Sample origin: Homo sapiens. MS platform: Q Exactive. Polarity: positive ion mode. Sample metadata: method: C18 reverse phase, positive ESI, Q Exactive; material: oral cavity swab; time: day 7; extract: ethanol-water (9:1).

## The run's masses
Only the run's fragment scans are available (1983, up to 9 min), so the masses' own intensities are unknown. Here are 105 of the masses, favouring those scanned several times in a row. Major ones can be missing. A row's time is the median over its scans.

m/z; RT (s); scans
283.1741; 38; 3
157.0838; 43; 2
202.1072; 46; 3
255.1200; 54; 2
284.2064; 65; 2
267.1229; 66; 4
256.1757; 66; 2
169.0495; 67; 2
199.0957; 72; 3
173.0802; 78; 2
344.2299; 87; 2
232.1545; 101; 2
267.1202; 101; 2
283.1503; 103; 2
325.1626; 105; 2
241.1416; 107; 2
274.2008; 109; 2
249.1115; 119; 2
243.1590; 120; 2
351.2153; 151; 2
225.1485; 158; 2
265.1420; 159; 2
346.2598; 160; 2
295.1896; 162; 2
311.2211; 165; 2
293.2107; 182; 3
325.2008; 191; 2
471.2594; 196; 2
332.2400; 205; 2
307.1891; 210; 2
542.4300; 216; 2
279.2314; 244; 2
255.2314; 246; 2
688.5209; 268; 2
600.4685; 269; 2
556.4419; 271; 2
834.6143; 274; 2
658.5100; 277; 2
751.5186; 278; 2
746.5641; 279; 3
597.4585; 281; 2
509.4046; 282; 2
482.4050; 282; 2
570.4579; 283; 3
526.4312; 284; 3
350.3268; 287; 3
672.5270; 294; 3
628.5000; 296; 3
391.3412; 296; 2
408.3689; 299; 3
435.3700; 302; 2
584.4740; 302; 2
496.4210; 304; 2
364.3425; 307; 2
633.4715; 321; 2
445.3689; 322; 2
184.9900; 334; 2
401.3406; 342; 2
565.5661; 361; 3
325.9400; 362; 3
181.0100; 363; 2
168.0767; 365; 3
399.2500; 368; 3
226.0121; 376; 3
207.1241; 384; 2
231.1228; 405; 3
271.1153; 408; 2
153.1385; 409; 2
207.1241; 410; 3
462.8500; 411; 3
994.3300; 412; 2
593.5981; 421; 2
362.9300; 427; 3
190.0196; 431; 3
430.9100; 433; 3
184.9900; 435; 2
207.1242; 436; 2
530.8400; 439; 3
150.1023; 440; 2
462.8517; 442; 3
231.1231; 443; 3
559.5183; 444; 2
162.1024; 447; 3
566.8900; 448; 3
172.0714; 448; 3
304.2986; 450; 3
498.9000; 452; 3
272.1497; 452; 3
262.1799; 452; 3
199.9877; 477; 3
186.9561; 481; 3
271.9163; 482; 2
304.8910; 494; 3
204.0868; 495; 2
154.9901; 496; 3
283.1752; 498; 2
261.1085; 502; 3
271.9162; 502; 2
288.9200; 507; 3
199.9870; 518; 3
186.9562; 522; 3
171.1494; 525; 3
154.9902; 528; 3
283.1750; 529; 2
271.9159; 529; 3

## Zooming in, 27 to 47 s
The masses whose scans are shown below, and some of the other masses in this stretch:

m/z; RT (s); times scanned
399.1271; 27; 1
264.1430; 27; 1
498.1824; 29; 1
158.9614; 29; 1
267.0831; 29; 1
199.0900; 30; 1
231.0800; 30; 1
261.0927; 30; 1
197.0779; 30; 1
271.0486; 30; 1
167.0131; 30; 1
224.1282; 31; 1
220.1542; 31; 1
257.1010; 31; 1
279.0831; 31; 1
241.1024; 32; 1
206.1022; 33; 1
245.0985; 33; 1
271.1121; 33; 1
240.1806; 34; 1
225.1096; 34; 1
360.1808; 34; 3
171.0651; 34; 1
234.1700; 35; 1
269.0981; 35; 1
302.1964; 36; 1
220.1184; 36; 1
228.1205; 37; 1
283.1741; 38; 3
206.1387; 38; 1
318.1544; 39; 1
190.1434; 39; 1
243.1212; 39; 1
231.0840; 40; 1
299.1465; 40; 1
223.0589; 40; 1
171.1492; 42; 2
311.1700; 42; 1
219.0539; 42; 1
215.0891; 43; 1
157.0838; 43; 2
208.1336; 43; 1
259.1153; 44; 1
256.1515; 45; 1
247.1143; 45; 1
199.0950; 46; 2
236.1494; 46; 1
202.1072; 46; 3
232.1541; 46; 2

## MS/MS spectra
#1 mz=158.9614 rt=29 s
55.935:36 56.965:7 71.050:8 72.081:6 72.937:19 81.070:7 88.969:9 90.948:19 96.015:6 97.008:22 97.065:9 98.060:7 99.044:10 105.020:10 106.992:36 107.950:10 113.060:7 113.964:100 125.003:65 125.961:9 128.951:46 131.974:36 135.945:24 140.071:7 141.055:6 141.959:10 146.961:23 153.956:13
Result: Likely salt cluster ion.

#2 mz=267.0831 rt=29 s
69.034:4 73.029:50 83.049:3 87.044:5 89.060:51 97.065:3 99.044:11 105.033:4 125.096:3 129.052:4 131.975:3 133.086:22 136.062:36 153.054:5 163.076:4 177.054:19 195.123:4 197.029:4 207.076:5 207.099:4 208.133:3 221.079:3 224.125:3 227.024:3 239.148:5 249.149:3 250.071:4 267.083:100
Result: Tentative composition C11H16NaO6+. This scan alone may not settle the call.
Peak assignments:
m/z 267.083 C11H16NaO6+ (precursor)
m/z 221.079 C10H14NaO4+ (CH2O2 lost)
m/z 177.054 C10H9O3+
m/z 163.076 C10H11O2+
m/z 153.054 C8H9O3+
m/z 133.086 C6H13O3+
m/z 129.052 C4H10NaO3+
m/z 125.096 C8H13O+
m/z 105.033 C7H5O+
m/z 99.044 C5H7O2+
m/z 97.065 C6H9O+
m/z 89.060 C4H9O2+
m/z 87.044 C4H7O2+
m/z 83.049 C5H7O+
m/z 73.029 C3H5O2+
m/z 69.034 C4H5O+

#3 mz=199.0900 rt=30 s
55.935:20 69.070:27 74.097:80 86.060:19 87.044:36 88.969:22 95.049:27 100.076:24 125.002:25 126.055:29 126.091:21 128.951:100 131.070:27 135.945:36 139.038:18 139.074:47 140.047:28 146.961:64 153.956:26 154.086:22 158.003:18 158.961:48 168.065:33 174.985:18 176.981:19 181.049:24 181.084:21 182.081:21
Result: By mass alone: 86.060 C4H8NO+, 74.097 C4H12N+, 69.070 C5H9+. No formula scored well. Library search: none.

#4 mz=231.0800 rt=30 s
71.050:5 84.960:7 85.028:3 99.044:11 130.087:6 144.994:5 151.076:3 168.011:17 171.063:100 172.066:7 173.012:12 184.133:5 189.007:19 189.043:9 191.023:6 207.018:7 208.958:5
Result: By mass alone: 130.087 C6H12NO2+, 71.050 C4H7O+. No formula scored well. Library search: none.

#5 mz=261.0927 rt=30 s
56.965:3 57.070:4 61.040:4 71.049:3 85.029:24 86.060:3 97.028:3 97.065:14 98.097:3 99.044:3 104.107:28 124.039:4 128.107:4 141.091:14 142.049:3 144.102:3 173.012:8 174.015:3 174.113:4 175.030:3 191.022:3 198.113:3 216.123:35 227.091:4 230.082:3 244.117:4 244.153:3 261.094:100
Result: By mass alone: 85.029 C4H5O2+, 71.049 C4H7O+, 57.070 C4H9+. No formula scored well. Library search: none.

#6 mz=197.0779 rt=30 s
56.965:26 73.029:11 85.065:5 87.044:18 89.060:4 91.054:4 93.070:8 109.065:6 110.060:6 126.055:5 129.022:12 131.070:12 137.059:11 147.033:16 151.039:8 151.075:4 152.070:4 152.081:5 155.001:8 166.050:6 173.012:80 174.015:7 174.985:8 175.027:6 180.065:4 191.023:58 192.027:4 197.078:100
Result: Tentative composition C8H14NaO4+. This scan alone may not settle the call. Some main peaks are unassigned, so the spectrum may be mixed.

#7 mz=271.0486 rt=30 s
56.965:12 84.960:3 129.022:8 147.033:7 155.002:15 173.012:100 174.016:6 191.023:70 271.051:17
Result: Likely metal adduct ion.

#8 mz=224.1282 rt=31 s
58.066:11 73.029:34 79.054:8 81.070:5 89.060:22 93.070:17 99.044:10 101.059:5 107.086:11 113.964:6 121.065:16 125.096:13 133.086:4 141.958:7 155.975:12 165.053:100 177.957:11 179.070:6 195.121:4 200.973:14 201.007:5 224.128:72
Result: Composition C12H18NO3+; not identified further.

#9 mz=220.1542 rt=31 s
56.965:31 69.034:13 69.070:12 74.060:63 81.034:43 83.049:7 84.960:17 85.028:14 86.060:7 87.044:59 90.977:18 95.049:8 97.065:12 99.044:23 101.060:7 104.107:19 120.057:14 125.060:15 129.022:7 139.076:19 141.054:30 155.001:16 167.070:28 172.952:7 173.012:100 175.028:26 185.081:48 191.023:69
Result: Composition C10H22NO4+; not identified further. This scan alone may not settle the call. Some main peaks are unassigned, so the spectrum may be mixed.

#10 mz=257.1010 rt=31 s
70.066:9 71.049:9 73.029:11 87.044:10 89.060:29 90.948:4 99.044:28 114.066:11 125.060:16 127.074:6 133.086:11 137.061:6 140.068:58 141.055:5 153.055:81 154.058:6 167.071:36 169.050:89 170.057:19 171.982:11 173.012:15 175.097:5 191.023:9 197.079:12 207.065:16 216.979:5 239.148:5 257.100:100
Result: Losses from the precursor: C2H4O2 to 197.079, C5H8O4 to 125.060. By mass alone: 137.061 C8H9O2+, 89.060 C4H9O2+, 87.044 C4H7O2+, 73.029 C3H5O2+, 71.049 C4H7O+, 70.066 C4H8N+. No formula scored well. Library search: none.

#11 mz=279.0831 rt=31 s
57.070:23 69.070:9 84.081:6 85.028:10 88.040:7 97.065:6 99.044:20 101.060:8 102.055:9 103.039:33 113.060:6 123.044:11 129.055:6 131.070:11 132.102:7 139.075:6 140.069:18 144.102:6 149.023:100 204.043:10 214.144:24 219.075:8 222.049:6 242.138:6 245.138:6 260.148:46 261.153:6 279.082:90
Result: Tentative composition C12H16NaO6+. This scan alone may not settle the call.
Peak assignments:
m/z 279.082 C12H16NaO6+ (precursor)
m/z 149.023 C8H5O3+
m/z 139.075 C8H11O2+
m/z 131.070 C6H11O3+
m/z 129.055 C6H9O3+
m/z 123.044 C7H7O2+
m/z 113.060 C6H9O2+
m/z 103.039 C4H7O3+
m/z 101.060 C5H9O2+
m/z 99.044 C5H7O2+
m/z 97.065 C6H9O+
m/z 85.028 C4H5O2+
m/z 69.070 C5H9+
m/z 57.070 C4H9+

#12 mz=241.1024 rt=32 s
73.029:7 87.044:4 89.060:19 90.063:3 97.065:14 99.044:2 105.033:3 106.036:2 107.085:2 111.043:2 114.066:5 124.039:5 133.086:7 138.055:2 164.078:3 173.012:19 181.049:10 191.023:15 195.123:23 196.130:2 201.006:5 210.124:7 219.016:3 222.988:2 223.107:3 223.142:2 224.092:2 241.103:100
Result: By mass alone: 114.066 C4H8N3O+, 89.060 C4H9O2+, 87.044 C4H7O2+, 73.029 C3H5O2+. No formula scored well. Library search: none.

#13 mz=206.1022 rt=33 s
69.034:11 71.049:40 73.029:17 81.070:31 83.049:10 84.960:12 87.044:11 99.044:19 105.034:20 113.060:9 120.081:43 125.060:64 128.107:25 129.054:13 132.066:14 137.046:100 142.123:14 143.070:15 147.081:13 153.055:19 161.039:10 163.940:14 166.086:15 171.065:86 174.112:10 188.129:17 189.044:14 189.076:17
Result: Composition C8H16NO5+; not identified further.
Peak assignments:
m/z 189.076 C8H13O5+ (NH3 lost)
m/z 171.065 C8H11O4+ (H2O + NH3 lost)
m/z 153.055 C8H9O3+ (2 H2O + NH3 lost)
m/z 143.070 C7H11O3+ (CH5NO2 lost)
m/z 129.054 C6H9O3+ (C2H7NO2 lost)
m/z 125.060 C7H9O2+
m/z 113.060 C6H9O2+ (C2H7NO3 lost)
m/z 105.034 C7H5O+
m/z 99.044 C5H7O2+
m/z 87.044 C4H7O2+
m/z 83.049 C5H7O+
m/z 81.070 C6H9+
m/z 73.029 C3H5O2+
m/z 71.049 C4H7O+
m/z 69.034 C4H5O+

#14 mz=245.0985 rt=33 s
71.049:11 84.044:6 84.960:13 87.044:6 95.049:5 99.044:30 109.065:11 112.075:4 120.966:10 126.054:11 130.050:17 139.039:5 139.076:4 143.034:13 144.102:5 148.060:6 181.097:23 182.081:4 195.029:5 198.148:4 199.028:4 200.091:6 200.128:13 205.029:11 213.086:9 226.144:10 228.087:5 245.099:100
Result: By mass alone: 87.044 C4H7O2+, 71.049 C4H7O+. No formula scored well. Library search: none.

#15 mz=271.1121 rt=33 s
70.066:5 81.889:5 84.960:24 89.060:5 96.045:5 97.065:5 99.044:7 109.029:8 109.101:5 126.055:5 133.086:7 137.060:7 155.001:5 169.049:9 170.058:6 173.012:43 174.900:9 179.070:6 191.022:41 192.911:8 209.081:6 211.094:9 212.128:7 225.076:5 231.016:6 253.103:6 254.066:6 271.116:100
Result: By mass alone: 109.101 C8H13+, 89.060 C4H9O2+, 70.066 C4H8N+. No formula scored well. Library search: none.

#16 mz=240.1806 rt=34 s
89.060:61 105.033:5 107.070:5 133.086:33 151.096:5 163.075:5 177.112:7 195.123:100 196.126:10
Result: [M+NH4]+ of C10H22O5, probably 3,6,9,12-Tetraoxatetradecan-1-ol, CCOCCOCCOCCOCCO. Class: Organooxygen compounds.
Candidates for C10H22O5 [M+NH4]+, with the chance of each:
3,6,9,12-Tetraoxatetradecan-1-ol, CCOCCOCCOCCOCCO: 73%
other: 27%
Peak assignments:
m/z 195.123 C8H19O5+ (C2H7N lost)
m/z 177.112 C8H17O4+
m/z 151.096 C6H15O4+ (piece *OCCOCCOCCO)
m/z 107.070 C4H11O3+ (piece *OCCOCCO)
m/z 89.060 C4H9O2+

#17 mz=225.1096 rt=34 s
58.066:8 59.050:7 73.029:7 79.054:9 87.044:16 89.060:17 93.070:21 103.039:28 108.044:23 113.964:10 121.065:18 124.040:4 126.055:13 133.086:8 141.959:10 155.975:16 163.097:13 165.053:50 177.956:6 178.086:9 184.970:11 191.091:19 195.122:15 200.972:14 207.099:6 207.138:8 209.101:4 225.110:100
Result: Ion C10H18NaO4+, likely [M+Na]+ of C10H18O4; structure open.
Peak assignments:
m/z 225.110 C10H18NaO4+ (precursor)
m/z 207.099 C10H16NaO3+ (H2O lost)
m/z 165.053 C7H10NaO3+ (C3H8O lost)
m/z 163.097 C7H15O4+ (C3H3Na lost)
m/z 133.086 C6H13O3+ (C4H5NaO lost)
m/z 121.065 C8H9O+
m/z 103.039 C4H7O3+
m/z 93.070 C7H9+
m/z 89.060 C4H9O2+
m/z 87.044 C4H7O2+
m/z 79.054 C6H7+
m/z 73.029 C3H5O2+
m/z 59.050 C3H7O+

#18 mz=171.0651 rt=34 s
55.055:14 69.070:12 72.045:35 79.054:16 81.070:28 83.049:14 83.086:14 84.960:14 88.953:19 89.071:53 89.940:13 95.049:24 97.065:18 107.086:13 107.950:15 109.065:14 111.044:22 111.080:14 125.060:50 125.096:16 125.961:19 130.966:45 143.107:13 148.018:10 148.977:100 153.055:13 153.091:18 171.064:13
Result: Ion C8H11O4+, likely [M+H]+ of C8H10O4; structure open.

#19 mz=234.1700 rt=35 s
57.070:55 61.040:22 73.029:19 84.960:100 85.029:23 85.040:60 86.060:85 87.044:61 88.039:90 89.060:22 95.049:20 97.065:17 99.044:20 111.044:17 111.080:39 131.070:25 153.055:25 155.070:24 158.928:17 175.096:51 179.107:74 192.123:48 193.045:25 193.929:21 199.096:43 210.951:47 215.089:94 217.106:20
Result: Tentative composition C11H24NO4+. This scan alone may not settle the call.

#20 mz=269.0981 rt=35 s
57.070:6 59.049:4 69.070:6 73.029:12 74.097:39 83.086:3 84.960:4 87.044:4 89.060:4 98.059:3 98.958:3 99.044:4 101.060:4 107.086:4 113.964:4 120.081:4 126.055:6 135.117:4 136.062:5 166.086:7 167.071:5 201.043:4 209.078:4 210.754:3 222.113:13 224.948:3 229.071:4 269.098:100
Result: Tentative composition C11H18NaO6+. This scan alone may not settle the call.

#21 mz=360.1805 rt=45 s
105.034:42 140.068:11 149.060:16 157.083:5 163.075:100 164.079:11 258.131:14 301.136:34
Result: Tentatively Di(propylene glycol) dibenzoate, CC(COCC(C)OC(=O)c1ccccc1)OC(=O)c1ccccc1 (C20H22O5, [M+NH4]+).
Candidates for C20H22O5 [M+NH4]+, with the chance of each:
Di(propylene glycol) dibenzoate, CC(COCC(C)OC(=O)c1ccccc1)OC(=O)c1ccccc1: 60%
2-(2-benzoyloxypropoxy)propyl benzoate, CC(COC(=O)c1ccccc1)OCC(C)OC(=O)c1ccccc1: 14%
2-(1-benzoyloxypropan-2-yloxy)propyl benzoate, CC(COC(=O)c1ccccc1)OC(C)COC(=O)c1ccccc1: 6%
3-(3-benzoyloxypropoxy)propyl benzoate, O=C(OCCCOCCCOC(=O)c1ccccc1)c1ccccc1: 4%
other: 16%
Peak assignments:
m/z 163.075 C10H11O2+
m/z 149.060 C9H9O2+
m/z 105.034 C7H5O+

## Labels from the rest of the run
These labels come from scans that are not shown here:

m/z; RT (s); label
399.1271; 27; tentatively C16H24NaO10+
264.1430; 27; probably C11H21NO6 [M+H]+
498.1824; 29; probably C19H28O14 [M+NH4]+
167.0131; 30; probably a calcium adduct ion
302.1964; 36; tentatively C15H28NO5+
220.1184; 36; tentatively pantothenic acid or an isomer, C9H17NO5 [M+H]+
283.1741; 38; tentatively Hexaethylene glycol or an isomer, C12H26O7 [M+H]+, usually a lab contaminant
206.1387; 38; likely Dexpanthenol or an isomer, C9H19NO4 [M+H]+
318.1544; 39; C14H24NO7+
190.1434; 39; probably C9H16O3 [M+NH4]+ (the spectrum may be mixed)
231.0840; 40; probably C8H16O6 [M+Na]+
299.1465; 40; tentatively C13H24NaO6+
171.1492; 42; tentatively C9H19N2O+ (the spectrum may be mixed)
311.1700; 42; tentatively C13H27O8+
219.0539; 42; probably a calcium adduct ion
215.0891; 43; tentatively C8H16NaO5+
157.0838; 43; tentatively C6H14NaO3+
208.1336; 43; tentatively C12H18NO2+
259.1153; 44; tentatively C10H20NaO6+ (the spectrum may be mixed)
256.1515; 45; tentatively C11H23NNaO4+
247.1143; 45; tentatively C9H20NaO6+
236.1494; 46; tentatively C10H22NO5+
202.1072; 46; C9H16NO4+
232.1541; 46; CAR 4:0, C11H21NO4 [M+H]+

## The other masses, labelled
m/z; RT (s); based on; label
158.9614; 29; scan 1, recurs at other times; probably a salt cluster ion (perhaps background, or a peak's tail)
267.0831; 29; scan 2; tentatively C11H16NaO6+
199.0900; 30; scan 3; unknown
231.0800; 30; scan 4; unknown
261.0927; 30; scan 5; unknown
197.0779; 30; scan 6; tentatively C8H14NaO4+ (the spectrum may be mixed)
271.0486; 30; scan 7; probably a metal adduct ion
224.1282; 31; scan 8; probably C12H18NO3+
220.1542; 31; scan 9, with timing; probably [M+NH4]+ of the molecule that gives 225.1096 (C10H18O4)
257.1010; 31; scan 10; unknown
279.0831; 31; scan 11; tentatively C12H16NaO6+
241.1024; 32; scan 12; unknown
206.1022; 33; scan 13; C8H16NO5+
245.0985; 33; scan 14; unknown
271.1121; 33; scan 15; unknown
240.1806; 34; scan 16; likely 3,6,9,12-Tetraoxatetradecan-1-ol, C10H22O5 [M+NH4]+, usually a lab contaminant
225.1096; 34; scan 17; probably C10H18O4 [M+Na]+
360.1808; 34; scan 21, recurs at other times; tentatively Di(propylene glycol) dibenzoate, C20H22O5 [M+NH4]+, usually a lab contaminant (perhaps background, or a peak's tail)
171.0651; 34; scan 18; probably C8H10O4 [M+H]+
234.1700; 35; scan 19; tentatively C11H24NO4+
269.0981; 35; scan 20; tentatively C11H18NaO6+
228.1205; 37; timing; probably [M+Na]+ of the molecule that gives 206.1387 (likely Dexpanthenol or an isomer)
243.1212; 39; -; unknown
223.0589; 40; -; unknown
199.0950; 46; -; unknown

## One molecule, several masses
- At 34 s, 2 masses probably come from one molecule, C10H18O4: 225.1096 [M+Na]+ and 220.1542 [M+NH4]+.
- At 38 s, 2 masses probably come from one molecule, likely Dexpanthenol or an isomer (C9H19NO4): 206.1387 [M+H]+ and 228.1205 [M+Na]+.